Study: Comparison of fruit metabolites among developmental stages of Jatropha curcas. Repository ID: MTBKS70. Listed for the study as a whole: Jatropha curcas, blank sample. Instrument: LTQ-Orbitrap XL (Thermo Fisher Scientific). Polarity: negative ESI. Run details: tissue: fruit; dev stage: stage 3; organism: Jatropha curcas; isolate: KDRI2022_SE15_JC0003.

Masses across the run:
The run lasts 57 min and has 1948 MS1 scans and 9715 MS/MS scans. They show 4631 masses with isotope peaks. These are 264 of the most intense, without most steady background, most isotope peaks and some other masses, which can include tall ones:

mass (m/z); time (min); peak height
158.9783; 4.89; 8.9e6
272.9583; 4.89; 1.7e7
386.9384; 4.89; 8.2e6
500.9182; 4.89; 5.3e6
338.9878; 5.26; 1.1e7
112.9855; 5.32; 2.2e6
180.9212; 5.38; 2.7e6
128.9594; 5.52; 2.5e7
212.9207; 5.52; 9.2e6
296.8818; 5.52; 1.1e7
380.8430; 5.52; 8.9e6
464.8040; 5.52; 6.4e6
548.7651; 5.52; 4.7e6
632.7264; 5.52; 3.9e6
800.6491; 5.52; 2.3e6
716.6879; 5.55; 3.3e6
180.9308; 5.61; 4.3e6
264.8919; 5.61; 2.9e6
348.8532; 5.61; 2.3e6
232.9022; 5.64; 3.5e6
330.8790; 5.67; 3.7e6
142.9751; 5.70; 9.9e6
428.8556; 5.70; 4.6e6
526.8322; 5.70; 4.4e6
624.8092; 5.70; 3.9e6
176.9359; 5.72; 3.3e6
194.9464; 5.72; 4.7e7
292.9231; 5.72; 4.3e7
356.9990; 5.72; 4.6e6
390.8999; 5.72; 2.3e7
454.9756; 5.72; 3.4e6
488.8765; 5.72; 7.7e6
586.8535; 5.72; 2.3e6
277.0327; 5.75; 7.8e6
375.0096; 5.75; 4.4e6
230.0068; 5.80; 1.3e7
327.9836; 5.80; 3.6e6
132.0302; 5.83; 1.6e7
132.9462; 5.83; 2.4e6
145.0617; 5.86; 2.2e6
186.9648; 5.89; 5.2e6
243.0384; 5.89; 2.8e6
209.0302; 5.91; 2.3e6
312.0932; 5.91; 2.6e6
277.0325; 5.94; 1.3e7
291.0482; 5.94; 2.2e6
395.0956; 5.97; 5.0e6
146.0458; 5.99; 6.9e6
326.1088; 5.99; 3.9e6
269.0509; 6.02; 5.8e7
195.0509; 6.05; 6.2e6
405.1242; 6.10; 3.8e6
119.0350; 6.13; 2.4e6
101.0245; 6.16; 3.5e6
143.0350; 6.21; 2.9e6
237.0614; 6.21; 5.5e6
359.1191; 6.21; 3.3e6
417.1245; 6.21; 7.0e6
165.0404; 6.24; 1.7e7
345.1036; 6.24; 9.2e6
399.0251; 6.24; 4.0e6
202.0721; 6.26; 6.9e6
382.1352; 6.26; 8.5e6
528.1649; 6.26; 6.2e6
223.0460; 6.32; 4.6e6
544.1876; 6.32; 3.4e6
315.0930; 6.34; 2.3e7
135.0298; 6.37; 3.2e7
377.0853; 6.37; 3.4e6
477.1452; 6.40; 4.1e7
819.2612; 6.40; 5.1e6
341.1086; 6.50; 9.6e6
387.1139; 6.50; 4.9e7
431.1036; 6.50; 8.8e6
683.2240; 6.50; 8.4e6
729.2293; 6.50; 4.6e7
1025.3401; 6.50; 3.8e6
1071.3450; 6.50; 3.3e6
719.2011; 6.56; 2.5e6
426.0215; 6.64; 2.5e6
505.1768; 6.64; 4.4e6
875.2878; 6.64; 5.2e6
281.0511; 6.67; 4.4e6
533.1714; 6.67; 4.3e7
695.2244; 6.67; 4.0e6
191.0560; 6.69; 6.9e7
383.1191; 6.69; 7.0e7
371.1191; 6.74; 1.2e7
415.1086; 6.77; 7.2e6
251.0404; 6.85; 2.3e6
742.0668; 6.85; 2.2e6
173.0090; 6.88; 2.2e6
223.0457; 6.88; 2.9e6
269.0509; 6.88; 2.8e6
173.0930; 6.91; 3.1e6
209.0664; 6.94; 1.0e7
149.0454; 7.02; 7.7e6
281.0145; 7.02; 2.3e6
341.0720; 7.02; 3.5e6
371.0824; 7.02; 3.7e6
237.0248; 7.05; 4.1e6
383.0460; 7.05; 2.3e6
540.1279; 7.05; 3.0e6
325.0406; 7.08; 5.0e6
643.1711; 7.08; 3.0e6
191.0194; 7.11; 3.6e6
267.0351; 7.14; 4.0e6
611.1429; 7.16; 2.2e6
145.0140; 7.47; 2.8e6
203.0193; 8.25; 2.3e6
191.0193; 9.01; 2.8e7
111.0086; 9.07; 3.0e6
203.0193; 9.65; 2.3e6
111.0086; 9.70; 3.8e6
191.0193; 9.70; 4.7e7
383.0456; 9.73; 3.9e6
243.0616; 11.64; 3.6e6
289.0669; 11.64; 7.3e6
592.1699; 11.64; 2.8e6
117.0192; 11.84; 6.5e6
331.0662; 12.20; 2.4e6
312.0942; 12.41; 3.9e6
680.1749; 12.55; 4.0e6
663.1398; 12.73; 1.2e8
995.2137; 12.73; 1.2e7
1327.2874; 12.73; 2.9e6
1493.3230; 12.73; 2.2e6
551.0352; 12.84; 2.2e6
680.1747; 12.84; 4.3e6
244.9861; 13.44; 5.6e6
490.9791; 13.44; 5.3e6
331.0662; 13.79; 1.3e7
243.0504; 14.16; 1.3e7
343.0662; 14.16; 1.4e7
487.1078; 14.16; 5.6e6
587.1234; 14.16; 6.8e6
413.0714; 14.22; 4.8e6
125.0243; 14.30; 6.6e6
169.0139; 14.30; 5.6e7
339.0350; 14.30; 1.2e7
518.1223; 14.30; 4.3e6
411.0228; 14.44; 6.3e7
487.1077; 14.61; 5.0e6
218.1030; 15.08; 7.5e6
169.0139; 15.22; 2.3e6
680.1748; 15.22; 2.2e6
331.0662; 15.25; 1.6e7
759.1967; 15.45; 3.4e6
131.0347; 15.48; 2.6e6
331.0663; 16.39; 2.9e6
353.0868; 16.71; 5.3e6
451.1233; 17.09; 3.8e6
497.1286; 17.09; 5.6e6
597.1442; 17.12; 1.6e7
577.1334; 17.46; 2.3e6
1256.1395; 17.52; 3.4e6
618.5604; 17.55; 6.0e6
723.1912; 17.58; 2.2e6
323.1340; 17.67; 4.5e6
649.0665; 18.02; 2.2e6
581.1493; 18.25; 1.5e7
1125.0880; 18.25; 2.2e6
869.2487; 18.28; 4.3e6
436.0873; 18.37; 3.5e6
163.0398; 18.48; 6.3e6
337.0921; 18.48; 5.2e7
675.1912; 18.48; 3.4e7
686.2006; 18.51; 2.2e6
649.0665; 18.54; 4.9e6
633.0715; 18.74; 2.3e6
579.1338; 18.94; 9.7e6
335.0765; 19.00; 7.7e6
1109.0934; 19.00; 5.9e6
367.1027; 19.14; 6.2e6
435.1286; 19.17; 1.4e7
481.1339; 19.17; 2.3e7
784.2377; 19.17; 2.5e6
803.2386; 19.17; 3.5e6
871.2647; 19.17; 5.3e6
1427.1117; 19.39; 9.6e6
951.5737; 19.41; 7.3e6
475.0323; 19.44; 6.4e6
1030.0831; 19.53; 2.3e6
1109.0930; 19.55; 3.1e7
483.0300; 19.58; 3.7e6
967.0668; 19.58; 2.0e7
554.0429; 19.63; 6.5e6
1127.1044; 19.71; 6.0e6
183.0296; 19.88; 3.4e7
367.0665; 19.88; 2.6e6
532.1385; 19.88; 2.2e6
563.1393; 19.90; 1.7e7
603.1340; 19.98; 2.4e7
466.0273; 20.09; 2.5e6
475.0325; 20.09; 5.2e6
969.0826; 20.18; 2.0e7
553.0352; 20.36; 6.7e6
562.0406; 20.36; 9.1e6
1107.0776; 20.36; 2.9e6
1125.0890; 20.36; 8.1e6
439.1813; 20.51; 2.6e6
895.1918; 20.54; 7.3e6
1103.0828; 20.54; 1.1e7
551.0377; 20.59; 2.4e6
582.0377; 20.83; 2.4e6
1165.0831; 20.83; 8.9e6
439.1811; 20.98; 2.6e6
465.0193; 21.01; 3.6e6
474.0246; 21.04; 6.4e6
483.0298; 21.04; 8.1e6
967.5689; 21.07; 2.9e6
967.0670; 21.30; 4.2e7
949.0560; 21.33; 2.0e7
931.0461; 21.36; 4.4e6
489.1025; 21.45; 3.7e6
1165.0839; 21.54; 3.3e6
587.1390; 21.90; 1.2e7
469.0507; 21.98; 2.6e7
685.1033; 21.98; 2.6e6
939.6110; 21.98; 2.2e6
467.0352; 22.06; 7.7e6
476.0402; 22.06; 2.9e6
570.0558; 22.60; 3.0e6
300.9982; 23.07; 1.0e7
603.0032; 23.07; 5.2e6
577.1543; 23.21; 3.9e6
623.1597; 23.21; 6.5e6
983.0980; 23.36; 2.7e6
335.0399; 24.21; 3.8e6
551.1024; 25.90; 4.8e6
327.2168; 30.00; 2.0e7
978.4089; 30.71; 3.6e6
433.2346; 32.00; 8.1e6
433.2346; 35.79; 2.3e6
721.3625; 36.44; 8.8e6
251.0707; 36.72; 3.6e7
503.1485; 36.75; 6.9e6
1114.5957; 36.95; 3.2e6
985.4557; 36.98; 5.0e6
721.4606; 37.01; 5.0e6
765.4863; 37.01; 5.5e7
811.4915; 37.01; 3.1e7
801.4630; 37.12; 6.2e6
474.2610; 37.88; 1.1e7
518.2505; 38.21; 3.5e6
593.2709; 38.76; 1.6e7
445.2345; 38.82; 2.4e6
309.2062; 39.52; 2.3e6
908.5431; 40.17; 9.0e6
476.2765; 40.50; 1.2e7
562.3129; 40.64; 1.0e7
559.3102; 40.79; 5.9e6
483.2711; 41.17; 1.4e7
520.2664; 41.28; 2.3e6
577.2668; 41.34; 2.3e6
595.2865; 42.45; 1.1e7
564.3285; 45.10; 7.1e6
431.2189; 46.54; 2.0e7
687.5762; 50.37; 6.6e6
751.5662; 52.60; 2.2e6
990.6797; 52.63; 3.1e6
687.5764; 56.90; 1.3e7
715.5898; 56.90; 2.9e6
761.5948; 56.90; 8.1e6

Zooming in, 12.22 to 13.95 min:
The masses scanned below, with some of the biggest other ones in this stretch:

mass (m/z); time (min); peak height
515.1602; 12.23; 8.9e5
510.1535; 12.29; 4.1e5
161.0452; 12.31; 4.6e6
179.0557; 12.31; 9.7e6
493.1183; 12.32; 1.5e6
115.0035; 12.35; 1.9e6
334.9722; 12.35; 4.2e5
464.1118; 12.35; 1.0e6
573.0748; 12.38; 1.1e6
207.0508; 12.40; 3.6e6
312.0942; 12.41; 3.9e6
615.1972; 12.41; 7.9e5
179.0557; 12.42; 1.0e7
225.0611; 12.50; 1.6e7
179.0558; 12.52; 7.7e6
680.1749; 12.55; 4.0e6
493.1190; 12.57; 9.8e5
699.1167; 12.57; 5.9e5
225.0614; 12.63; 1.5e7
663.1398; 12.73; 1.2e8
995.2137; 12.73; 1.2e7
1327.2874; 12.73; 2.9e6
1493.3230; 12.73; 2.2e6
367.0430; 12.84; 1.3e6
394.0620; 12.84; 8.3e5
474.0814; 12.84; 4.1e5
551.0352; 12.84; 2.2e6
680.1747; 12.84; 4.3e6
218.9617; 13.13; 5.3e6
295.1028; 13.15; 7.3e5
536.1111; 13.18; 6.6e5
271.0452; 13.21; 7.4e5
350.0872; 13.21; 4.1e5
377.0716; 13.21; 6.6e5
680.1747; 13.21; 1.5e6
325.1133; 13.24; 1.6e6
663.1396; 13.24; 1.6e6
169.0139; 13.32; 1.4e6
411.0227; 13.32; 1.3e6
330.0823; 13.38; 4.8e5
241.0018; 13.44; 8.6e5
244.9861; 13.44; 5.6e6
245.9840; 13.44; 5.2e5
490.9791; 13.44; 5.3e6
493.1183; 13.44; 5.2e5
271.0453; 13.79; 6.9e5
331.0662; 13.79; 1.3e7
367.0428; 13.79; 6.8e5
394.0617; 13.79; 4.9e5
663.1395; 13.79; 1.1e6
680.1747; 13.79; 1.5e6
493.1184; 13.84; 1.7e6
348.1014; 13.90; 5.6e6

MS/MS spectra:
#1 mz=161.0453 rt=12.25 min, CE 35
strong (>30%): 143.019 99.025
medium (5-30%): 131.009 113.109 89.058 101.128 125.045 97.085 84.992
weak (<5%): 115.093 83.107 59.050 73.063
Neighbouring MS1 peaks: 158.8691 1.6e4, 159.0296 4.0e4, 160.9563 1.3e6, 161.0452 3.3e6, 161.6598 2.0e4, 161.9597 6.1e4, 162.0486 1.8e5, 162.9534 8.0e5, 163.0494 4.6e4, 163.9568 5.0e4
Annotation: Tentative composition C6H9O5-. A better scan would help confirm this. Some main peaks are unassigned, so the spectrum may be mixed.

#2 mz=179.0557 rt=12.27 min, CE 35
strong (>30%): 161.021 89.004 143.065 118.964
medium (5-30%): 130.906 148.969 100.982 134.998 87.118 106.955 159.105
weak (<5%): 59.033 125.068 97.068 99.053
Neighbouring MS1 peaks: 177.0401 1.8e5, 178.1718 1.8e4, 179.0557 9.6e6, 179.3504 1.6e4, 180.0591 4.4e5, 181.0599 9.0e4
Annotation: Tentative composition C6H11O6-. Another ion of the same compound would help confirm this. Some main peaks are unassigned, so the spectrum may be mixed.

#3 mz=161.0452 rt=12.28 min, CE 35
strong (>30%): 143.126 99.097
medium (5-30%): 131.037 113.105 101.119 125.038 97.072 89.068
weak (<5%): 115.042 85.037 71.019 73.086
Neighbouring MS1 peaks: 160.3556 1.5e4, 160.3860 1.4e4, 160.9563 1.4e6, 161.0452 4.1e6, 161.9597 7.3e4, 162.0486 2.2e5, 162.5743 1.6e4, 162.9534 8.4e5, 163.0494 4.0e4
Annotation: Tentative composition C6H9O5-. A better scan would help confirm this. Some main peaks are unassigned, so the spectrum may be mixed.

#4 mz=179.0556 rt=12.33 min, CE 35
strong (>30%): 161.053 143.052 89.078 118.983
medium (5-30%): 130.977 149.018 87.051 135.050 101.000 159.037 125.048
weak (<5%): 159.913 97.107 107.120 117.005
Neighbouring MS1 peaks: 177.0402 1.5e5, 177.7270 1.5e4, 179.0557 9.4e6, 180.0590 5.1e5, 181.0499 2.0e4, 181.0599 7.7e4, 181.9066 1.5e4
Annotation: Tentative composition C6H11O6-. Another ion of the same compound would help confirm this. Some main peaks are unassigned, so the spectrum may be mixed.

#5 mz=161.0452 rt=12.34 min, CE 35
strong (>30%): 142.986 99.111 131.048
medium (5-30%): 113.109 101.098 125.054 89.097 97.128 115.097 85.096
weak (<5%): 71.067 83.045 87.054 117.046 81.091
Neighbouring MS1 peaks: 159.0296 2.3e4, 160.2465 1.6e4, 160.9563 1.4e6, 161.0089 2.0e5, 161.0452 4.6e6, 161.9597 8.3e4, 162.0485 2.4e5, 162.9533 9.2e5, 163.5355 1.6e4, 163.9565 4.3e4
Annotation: Tentative composition C6H9O5-. A better scan would help confirm this. Some main peaks are unassigned, so the spectrum may be mixed.

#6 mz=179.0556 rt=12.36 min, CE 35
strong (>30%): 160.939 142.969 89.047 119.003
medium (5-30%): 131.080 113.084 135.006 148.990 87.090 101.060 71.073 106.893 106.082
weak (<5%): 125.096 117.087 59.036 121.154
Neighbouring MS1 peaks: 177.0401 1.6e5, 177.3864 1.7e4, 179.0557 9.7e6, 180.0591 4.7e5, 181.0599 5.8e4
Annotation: Tentative composition C6H11O6-. Another ion of the same compound would help confirm this. Some main peaks are unassigned, so the spectrum may be mixed.

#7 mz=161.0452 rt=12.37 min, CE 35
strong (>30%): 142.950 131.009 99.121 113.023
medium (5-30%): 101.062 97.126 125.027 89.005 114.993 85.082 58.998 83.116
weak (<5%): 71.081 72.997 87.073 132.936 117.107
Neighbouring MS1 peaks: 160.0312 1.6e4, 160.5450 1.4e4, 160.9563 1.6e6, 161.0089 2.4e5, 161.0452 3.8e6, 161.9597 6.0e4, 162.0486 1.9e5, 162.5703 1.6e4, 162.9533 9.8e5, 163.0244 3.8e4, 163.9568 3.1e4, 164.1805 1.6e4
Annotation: Tentative composition C6H9O5-. Some main peaks are unassigned, so the spectrum may be mixed.

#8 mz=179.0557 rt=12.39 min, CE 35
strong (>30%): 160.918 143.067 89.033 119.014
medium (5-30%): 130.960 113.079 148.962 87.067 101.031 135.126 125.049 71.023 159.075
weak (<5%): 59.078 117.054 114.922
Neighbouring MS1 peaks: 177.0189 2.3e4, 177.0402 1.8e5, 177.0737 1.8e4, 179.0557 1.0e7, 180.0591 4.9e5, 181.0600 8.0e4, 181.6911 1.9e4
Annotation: Tentative composition C6H11O6-. Another ion of the same compound would help confirm this. Some main peaks are unassigned, so the spectrum may be mixed.

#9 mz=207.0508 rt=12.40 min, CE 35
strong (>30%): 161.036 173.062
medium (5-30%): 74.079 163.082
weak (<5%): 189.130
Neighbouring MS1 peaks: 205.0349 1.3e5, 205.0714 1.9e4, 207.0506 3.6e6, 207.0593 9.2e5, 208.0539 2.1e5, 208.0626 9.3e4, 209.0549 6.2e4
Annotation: Tentative composition C7H11O7-. Another ion of the same compound would help confirm this. Some main peaks are unassigned, so the spectrum may be mixed.

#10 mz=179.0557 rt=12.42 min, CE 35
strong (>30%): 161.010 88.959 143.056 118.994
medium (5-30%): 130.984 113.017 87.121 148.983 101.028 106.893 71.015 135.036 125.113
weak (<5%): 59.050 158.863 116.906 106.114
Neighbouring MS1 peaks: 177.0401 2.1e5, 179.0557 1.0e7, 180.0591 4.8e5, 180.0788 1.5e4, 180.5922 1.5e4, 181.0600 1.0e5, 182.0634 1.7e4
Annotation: Tentative composition C6H11O6-. Another ion of the same compound would help confirm this. Some main peaks are unassigned, so the spectrum may be mixed.

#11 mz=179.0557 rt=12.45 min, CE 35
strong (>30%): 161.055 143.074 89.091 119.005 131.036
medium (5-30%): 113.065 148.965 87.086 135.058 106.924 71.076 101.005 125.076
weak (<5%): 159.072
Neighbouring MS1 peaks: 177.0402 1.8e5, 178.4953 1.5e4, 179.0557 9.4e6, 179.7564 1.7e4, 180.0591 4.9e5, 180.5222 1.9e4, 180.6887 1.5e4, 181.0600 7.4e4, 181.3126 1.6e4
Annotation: Tentative composition C6H11O6-. Another ion of the same compound would help confirm this. Some main peaks are unassigned, so the spectrum may be mixed.

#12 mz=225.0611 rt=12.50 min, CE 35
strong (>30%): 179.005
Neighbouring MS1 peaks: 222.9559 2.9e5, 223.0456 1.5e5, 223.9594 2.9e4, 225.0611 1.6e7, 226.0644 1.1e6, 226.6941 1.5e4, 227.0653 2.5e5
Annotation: Tentative composition C7H13O8-. A better scan would help confirm this. Some main peaks are unassigned, so the spectrum may be mixed.

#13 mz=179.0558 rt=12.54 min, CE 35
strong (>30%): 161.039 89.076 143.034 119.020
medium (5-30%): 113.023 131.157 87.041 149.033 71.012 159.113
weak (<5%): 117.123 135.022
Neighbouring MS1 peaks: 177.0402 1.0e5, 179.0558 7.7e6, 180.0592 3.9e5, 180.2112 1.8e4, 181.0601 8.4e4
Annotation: Tentative composition C6H11O6-. Some main peaks are unassigned, so the spectrum may be mixed.

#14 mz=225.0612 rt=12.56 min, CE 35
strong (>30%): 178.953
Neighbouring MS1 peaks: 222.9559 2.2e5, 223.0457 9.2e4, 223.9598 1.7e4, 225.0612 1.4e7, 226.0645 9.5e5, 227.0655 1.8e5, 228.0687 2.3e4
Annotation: Tentative composition C7H13O8-. A better scan would help confirm this. Some main peaks are unassigned, so the spectrum may be mixed.

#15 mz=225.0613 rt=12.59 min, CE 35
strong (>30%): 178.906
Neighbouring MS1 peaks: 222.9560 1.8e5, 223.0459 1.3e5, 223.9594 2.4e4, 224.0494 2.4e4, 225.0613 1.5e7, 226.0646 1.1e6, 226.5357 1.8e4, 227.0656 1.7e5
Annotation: Tentative composition C7H13O8-. A better scan would help confirm this. Some main peaks are unassigned, so the spectrum may be mixed.

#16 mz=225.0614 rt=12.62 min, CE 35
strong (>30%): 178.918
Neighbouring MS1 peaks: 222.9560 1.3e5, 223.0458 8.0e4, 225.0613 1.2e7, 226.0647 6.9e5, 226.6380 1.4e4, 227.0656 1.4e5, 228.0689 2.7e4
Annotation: Tentative composition C7H13O8-. A better scan would help confirm this. Some main peaks are unassigned, so the spectrum may be mixed.

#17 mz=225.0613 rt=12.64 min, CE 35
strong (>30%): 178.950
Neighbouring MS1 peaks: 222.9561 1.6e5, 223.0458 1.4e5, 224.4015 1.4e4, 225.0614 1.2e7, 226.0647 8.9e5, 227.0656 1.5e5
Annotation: Tentative composition C7H13O8-. A better scan would help confirm this. Some main peaks are unassigned, so the spectrum may be mixed.

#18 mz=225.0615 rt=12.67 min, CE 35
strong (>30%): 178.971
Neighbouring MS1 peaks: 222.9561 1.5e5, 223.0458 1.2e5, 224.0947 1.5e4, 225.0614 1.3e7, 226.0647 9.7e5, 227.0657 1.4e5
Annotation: Tentative composition C7H13O8-. A better scan would help confirm this. Some main peaks are unassigned, so the spectrum may be mixed.

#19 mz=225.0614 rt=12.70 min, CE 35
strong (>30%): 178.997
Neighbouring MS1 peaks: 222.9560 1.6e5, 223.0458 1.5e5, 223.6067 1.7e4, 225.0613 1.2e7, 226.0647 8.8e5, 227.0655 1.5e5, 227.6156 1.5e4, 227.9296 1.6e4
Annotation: Tentative composition C7H13O8-. A better scan would help confirm this. Some main peaks are unassigned, so the spectrum may be mixed.

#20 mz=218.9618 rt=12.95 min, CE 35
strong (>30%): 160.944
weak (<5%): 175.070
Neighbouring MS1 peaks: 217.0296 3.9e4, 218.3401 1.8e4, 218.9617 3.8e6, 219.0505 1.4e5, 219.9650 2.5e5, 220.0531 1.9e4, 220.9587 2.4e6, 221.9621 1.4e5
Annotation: Tentative composition C8H5Cl2O3-. A better scan would help confirm this. Some main peaks are unassigned, so the spectrum may be mixed.

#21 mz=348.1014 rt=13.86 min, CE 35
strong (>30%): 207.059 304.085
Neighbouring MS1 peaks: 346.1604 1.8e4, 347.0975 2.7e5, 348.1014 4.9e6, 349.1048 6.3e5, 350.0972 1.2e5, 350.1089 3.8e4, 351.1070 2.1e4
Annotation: [M-H]- of C16H19N3O4S; a weak lead is Ampicillin, CC1(C)SC2C(NC(=O)C(N)c3ccccc3)C(=O)N2C1C(=O)O or something close to it. A better scan would help confirm this. (p = 0.56).
Peaks: 207.059: C10H11N2OS-

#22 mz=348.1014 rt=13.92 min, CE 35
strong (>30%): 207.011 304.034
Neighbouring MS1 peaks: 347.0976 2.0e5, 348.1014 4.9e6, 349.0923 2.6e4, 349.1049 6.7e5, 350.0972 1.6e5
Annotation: [M-H]- of C16H19N3O4S; a weak lead is Ampicillin, CC1(C)SC2C(NC(=O)C(N)c3ccccc3)C(=O)N2C1C(=O)O or something close to it. A better scan would help confirm this. (p = 0.56).
Peaks: 207.011: C10H7O3S-

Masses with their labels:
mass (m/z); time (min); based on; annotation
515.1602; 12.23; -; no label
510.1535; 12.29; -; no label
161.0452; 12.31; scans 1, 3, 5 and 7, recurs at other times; tentatively C6H9O5- (the spectrum may be mixed) (perhaps background, or a peak's tail)
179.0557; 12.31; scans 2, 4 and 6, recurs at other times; tentatively C6H11O6- (the spectrum may be mixed) (perhaps background, or a peak's tail)
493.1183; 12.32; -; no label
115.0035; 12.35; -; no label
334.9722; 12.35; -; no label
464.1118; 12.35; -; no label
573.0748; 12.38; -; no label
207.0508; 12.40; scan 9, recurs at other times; tentatively C7H11O7- (the spectrum may be mixed) (perhaps background, or a peak's tail)
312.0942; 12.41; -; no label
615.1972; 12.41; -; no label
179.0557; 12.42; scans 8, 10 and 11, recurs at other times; tentatively C6H11O6- (the spectrum may be mixed) (perhaps background, or a peak's tail)
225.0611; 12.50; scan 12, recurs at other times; tentatively C7H13O8- (the spectrum may be mixed) (perhaps background, or a peak's tail)
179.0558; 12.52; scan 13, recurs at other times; tentatively C6H11O6- (the spectrum may be mixed) (perhaps background, or a peak's tail)
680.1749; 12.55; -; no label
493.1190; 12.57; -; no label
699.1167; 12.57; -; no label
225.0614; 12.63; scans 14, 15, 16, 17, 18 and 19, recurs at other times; tentatively C7H13O8- (the spectrum may be mixed) (perhaps background, or a peak's tail)
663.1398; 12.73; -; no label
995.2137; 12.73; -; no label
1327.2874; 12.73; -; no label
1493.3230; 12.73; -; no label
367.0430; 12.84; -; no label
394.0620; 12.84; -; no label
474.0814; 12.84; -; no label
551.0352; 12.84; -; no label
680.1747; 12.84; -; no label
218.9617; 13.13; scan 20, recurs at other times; tentatively C8H5Cl2O3- (the spectrum may be mixed) (perhaps background, or a peak's tail)
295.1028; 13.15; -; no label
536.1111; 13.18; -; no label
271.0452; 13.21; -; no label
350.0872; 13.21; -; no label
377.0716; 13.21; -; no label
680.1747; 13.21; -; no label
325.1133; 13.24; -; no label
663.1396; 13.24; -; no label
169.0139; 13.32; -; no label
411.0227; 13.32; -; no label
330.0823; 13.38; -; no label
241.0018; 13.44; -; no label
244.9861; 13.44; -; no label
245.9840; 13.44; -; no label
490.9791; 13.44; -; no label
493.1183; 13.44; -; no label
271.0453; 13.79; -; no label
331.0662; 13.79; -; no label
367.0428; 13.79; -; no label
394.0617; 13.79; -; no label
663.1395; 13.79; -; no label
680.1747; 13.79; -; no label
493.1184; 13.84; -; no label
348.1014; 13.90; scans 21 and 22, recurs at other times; tentatively Ampicillin or an isomer, C16H19N3O4S [M-H]- (perhaps background, or a peak's tail)